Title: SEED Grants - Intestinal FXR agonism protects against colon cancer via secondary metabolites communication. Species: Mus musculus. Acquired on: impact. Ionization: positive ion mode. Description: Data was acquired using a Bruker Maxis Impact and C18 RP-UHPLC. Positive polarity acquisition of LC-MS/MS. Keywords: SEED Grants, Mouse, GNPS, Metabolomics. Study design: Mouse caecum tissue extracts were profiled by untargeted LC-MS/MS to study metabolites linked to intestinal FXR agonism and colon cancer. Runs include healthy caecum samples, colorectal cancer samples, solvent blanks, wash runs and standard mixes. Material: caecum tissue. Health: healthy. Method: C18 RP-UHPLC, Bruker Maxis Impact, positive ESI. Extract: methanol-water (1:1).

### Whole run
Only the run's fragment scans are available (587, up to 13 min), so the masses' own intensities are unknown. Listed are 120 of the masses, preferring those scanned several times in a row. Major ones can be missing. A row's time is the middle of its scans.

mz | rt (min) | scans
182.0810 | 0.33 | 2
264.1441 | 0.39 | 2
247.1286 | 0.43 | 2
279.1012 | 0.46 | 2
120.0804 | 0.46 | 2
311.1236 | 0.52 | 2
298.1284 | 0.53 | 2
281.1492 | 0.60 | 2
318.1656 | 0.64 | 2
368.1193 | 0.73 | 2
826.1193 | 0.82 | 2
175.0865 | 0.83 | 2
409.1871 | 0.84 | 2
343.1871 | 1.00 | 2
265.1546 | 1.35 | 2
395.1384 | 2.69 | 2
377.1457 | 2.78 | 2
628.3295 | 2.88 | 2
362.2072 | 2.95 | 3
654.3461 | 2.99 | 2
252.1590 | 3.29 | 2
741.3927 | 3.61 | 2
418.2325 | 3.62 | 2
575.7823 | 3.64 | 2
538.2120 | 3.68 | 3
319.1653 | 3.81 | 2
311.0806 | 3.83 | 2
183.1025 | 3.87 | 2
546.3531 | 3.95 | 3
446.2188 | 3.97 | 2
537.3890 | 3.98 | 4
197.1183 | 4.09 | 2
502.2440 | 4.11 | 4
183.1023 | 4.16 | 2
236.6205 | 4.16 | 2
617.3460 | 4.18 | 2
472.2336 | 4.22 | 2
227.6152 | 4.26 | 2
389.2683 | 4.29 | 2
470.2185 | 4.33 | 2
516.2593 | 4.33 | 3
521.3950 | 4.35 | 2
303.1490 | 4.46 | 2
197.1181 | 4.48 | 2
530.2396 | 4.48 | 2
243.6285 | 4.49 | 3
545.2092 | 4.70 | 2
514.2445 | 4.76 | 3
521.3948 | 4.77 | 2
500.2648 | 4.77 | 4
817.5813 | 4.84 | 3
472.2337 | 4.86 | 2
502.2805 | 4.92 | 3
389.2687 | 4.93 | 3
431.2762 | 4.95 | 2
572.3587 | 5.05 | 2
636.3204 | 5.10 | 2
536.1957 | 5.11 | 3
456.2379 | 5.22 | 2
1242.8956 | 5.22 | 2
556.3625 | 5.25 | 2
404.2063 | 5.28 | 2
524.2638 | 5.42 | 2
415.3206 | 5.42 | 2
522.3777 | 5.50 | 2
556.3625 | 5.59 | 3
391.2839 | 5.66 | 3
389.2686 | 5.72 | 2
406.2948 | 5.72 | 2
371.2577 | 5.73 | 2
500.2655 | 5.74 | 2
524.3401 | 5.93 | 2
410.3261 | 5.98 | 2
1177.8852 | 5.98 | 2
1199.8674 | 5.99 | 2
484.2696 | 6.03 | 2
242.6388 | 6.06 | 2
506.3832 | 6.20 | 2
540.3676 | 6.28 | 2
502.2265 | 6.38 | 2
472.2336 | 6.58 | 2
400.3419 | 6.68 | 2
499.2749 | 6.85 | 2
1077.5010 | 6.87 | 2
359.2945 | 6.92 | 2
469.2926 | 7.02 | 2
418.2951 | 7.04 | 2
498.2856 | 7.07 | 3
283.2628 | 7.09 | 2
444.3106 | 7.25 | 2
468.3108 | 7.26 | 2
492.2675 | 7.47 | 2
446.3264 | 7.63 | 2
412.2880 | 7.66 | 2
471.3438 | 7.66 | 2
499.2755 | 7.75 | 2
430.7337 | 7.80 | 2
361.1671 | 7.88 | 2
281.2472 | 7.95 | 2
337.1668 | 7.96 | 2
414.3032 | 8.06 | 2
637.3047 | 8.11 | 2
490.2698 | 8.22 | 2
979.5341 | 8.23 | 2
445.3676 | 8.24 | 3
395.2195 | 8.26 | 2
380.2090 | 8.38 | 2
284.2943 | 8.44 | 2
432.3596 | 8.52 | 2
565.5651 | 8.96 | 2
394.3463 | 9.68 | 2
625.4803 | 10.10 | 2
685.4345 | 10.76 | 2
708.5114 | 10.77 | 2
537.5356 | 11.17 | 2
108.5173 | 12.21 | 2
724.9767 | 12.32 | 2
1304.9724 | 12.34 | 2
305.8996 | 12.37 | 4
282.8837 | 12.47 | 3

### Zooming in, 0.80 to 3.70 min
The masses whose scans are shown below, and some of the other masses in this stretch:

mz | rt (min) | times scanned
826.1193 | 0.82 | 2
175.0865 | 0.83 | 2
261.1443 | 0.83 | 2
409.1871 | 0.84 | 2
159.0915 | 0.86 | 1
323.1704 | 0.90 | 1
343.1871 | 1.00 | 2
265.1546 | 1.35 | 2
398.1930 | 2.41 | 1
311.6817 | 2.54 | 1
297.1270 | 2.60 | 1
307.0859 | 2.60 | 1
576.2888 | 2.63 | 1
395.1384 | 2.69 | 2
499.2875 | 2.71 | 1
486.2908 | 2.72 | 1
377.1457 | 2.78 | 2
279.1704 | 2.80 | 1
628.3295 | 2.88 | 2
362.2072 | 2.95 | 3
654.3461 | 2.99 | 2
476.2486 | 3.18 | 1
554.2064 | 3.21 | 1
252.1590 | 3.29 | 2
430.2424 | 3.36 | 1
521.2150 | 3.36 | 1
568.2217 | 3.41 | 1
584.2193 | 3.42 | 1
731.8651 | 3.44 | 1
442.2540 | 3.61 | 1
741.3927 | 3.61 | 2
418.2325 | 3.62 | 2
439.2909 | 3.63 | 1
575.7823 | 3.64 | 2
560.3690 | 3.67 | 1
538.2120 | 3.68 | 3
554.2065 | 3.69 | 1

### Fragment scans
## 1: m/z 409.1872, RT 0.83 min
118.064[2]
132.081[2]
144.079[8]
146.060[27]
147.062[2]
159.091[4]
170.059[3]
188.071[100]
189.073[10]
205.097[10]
Ion formula C22H25N4O4+; adduct and structure open. Class: Indoles and derivatives.
Fragment ions: 144.079 = C10H10N+; 146.060 = C9H8NO+; 159.091 = C10H11N2+; 188.071 = C11H10NO2+; 205.097 = C11H13N2O2+

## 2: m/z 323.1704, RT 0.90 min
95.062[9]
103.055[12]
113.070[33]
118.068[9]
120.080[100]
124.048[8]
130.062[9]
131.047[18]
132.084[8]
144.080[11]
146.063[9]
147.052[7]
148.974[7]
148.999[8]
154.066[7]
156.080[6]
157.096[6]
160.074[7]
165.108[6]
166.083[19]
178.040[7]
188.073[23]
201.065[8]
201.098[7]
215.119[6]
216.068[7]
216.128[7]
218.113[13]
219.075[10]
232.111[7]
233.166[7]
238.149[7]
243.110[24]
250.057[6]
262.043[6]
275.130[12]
Fragments with one fitting formula: 120.080 C8H10N+, 113.070 C5H9N2O+. Often a marker: 120.080 (phenylalanine immonium); isomers are possible.

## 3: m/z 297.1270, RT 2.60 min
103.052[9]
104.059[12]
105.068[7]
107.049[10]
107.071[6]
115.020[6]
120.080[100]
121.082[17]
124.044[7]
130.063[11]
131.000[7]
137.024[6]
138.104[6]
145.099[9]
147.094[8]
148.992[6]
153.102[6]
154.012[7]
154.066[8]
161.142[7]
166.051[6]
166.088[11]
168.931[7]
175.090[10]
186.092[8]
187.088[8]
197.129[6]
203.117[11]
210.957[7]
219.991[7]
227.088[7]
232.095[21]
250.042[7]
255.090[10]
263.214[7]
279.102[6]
Fragments with one fitting formula: 153.102 C8H13N2O+, 120.080 C8H10N+, 107.049 C7H7O+. Often a marker: 120.080 (phenylalanine immonium); isomers are possible.

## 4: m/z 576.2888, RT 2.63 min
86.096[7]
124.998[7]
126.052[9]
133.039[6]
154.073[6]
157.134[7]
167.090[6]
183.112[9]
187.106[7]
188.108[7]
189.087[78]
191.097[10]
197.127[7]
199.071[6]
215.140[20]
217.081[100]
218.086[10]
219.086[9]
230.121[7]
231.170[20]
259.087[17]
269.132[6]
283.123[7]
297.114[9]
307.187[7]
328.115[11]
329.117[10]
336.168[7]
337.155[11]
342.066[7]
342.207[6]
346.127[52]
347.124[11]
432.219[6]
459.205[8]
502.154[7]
Ion formula C24H42N5O11+; adduct and structure open. A better scan would help confirm this.

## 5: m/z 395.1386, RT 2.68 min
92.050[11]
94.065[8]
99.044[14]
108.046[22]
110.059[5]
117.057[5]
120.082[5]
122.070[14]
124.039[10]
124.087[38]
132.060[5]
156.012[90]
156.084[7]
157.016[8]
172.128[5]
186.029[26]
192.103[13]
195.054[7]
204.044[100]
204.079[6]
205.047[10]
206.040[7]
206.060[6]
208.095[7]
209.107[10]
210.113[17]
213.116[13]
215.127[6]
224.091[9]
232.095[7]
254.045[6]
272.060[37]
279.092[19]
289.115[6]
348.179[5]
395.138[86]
Likely formula C17H22N4O5S ([M+H]+, ion C17H23N4O5S+).
Fragment ions: 94.065 = C6H8N+; 99.044 = C5H7O2+; 110.059 = C6H8NO+; 122.070 = C6H8N3+; 124.039 = C6H6NO2+; 124.087 = C6H10N3+; 156.012 = C6H6NO2S+; 156.084 = C8H14NS+; 195.054 = C4H11N4O3S+; 204.079 = C7H14N3O2S+ (loss of C10H9NO3); 209.107 = C14H13N2+ (loss of C3H10N2O5S); 213.116 = C9H17N4S+ (loss of C8H6O5); 215.127 = C11H19O4+ (loss of C6H4N4OS); 224.091 = C11H14NO4+ (loss of C6H9N3OS); 272.060 = C14H12N2O2S+•; 279.092 = C14H17NO3S+•; 395.138 = precursor
Chance of each structure for C17H22N4O5S [M+H]+: Cc1cc(C)nc(NS(=O)(=O)c2ccc(NC3CC(O)C(CO)O3)cc2)n1 (in silico) (0.17); something else (0.83)

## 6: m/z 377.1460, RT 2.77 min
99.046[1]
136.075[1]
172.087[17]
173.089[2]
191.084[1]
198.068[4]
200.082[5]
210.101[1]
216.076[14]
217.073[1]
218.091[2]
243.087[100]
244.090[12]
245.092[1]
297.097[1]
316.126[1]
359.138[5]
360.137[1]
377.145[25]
Putatively Riboflavin (C17H20N4O6, [M+H]+): Cc1cc2nc3c(=O)[nH]c(=O)nc-3n(CC(O)C(O)C(O)CO)c2cc1C.
Fragment ions: 172.087 = C10H10N3+; 200.082 = C11H10N3O+ (loss of C6H11NO5); 243.087 = C12H11N4O2+ from *n1c2nc(=O)[nH]c(=O)c-2nc2cc(C)c(C)cc21; 377.145 = precursor

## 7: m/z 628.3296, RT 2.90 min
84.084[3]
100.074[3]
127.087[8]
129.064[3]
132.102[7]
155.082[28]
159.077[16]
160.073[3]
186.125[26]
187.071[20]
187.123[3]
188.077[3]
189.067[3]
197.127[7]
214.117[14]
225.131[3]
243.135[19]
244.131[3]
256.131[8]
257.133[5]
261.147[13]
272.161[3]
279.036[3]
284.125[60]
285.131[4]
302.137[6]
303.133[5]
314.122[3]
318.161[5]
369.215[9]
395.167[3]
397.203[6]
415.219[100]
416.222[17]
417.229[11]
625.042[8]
Likely formula C27H45N7O10 ([M+H]+, ion C27H46N7O10+).
Fragment ions: 127.087 = C6H11N2O+; 132.102 = C6H14NO2+; 155.082 = C7H11N2O2+; 187.071 = C7H11N2O4+; 214.117 = C7H14N6O2+•; 243.135 = C12H15N6+; 256.131 = C12H14N7+; 257.133 = C8H21N2O7+; 261.147 = C16H21O3+; 284.125 = C13H14N7O+; 318.161 = C8H24N5O8+; 369.215 = C22H29N2O3+; 397.203 = C13H29N6O8+
Chance of each structure for C27H45N7O10 [M+H]+: CCC(C)C(NC(=O)C(CCC(=O)O)NC(=O)CNC(=O)C1CCCN1C(=O)C(NC(=O)C(N)CC(N)=O)C(C)C)C(=O)O (in silico) (0.08); CC(C)CC(NC(=O)C(CCC(=O)O)NC(=O)CNC(=O)C1CCCN1C(=O)C(NC(=O)C(N)CC(N)=O)C(C)C)C(=O)O (in silico) (0.03); something else (0.89)

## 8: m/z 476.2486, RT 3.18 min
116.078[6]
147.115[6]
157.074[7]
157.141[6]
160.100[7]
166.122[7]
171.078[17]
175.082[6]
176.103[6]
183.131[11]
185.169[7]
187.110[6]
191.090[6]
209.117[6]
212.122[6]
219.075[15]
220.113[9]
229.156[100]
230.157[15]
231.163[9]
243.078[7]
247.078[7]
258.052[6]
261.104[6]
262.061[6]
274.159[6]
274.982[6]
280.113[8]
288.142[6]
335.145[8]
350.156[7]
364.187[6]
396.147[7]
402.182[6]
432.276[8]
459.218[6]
Fragments with one fitting formula: 166.122 C10H16NO+.

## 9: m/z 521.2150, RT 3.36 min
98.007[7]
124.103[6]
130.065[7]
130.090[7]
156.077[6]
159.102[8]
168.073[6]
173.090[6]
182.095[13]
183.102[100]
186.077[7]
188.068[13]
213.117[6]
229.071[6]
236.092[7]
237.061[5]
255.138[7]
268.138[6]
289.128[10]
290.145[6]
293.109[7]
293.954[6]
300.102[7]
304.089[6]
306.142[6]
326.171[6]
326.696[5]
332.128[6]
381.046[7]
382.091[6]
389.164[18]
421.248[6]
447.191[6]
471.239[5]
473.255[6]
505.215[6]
Fragments with one fitting formula: 159.102 C8H15O3+, 130.065 C9H8N+.

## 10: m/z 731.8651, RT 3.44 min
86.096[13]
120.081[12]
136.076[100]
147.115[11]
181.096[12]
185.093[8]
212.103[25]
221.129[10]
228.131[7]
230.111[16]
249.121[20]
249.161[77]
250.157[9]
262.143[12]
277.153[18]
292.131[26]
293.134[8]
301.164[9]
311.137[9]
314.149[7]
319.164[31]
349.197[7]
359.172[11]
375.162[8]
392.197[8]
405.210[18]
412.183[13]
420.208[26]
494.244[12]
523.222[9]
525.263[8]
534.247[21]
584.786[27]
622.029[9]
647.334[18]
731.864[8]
Fragments with one fitting formula: 136.076 C8H10NO+, 120.081 C8H10N+, 86.096 C5H12N+. Often a marker: 136.076 (tyrosine immonium); isomers are possible.

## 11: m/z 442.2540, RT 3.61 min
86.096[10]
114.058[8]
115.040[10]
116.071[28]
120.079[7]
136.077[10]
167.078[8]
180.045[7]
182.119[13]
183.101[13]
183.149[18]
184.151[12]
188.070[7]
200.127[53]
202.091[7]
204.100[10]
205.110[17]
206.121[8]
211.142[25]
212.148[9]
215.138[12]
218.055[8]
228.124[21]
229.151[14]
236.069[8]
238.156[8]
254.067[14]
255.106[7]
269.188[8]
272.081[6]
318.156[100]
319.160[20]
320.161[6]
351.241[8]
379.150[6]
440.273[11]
Ion formula probably C21H36N3O7+. A better scan would help confirm this.

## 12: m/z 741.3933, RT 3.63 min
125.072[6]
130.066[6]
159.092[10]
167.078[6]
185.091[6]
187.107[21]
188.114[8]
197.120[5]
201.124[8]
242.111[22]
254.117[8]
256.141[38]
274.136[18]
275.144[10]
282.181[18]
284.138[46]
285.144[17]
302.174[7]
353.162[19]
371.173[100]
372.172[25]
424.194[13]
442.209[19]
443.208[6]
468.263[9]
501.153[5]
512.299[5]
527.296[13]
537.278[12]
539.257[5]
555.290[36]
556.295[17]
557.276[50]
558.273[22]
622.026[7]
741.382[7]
Likely formula C36H52N8O9 ([M+H]+, ion C36H53N8O9+).
Fragment ions: 125.072 = C6H9N2O+; 159.092 = C10H11N2+; 185.091 = C8H13N2O3+; 187.107 = C8H15N2O3+; 188.114 = C6H14N5O2+; 201.124 = C9H17N2O3+; 254.117 = C16H16NO2+; 256.141 = C12H20N2O4+•; 274.136 = C6H20N5O7+; 284.138 = C16H18N3O2+; 302.174 = C18H24NO3+; 372.172 = C11H26N5O9+; 468.263 = C30H34N3O2+; 555.290 = C28H39N6O6+ (loss of C8H14N2O3); 558.273 = C22H38N8O9+•; 741.382 = precursor
Chance of each structure for C36H52N8O9 [M+H]+: CCC(C)C(NC(=O)C(C)N)C(=O)N1CCCC1C(=O)NC(Cc1c[nH]c2ccccc12)C(=O)NC(CO)C(=O)N1CCCC1C(=O)NC(C)C(=O)O (in silico) (0.12); something else (0.88)

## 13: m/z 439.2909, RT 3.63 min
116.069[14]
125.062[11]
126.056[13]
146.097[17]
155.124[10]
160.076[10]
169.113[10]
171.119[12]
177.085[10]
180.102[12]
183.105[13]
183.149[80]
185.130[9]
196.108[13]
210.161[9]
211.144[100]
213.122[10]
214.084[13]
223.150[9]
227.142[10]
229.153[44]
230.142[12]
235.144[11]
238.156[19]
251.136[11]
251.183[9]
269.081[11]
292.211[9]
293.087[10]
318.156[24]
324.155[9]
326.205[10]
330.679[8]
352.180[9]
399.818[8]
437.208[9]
Likely formula C22H38N4O5 ([M+H]+, ion C22H39N4O5+).
Fragment ions: 146.097 = C10H12N+; 180.102 = C10H14NO2+; 183.149 = C10H19N2O+; 196.108 = C9H14N3O2+; 211.144 = C11H19N2O2+; 214.084 = C11H10N4O+•; 227.142 = C16H19O+; 229.153 = C11H21N2O3+; 235.144 = C13H19N2O2+; 238.156 = C14H22O3+•; 292.211 = C14H30NO5+ (loss of C8H9N3); 324.155 = C15H22N3O5+ (loss of C7H17N)

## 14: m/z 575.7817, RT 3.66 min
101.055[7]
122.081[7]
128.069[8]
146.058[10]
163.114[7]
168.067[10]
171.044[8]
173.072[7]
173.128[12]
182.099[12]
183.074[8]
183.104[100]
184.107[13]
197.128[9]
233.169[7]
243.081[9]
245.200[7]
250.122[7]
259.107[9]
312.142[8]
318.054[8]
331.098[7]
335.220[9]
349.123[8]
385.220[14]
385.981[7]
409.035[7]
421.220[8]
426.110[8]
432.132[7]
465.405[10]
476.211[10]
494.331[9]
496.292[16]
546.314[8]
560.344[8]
Fragments with one fitting formula: 173.128 C8H17N2O2+, 122.081 C4H12NO3+.

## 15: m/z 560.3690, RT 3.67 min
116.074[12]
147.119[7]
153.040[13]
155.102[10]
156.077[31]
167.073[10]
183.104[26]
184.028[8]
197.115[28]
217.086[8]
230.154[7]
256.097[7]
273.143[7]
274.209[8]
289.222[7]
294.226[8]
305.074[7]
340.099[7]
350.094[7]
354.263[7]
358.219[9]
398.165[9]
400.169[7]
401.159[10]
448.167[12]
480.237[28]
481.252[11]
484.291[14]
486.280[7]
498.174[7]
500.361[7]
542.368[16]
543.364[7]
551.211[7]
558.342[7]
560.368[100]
Fragments with one fitting formula: 156.077 C6H10N3O2+.

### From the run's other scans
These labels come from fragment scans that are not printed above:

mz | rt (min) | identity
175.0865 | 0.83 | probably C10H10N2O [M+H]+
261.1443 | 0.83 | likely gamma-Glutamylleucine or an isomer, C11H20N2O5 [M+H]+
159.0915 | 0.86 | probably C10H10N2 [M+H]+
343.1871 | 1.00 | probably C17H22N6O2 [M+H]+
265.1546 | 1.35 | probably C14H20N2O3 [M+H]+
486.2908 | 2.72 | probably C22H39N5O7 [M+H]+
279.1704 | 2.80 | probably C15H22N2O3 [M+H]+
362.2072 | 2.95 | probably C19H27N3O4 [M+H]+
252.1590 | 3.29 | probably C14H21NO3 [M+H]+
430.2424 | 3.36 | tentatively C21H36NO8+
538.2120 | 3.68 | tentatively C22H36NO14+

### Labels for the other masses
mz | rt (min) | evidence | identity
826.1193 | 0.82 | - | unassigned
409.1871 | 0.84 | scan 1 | C22H25N4O4+
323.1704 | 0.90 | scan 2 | unassigned
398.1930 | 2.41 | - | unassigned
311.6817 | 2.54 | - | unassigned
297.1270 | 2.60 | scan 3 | unassigned
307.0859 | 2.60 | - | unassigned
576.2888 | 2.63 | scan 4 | probably C24H42N5O11+
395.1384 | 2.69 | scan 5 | probably C17H22N4O5S [M+H]+
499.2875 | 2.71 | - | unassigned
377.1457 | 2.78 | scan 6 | putatively Riboflavin, C17H20N4O6 [M+H]+
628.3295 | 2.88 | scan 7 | probably C27H45N7O10 [M+H]+
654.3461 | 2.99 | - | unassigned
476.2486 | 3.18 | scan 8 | unassigned
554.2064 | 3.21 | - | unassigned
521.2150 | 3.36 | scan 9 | unassigned
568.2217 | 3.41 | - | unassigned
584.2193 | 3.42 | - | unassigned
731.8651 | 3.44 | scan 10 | unassigned
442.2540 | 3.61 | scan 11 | tentatively C21H36N3O7+
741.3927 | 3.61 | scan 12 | probably C36H52N8O9 [M+H]+
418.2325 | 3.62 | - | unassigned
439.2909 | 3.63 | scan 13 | probably C22H38N4O5 [M+H]+
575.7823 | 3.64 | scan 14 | unassigned
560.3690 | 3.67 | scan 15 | unassigned
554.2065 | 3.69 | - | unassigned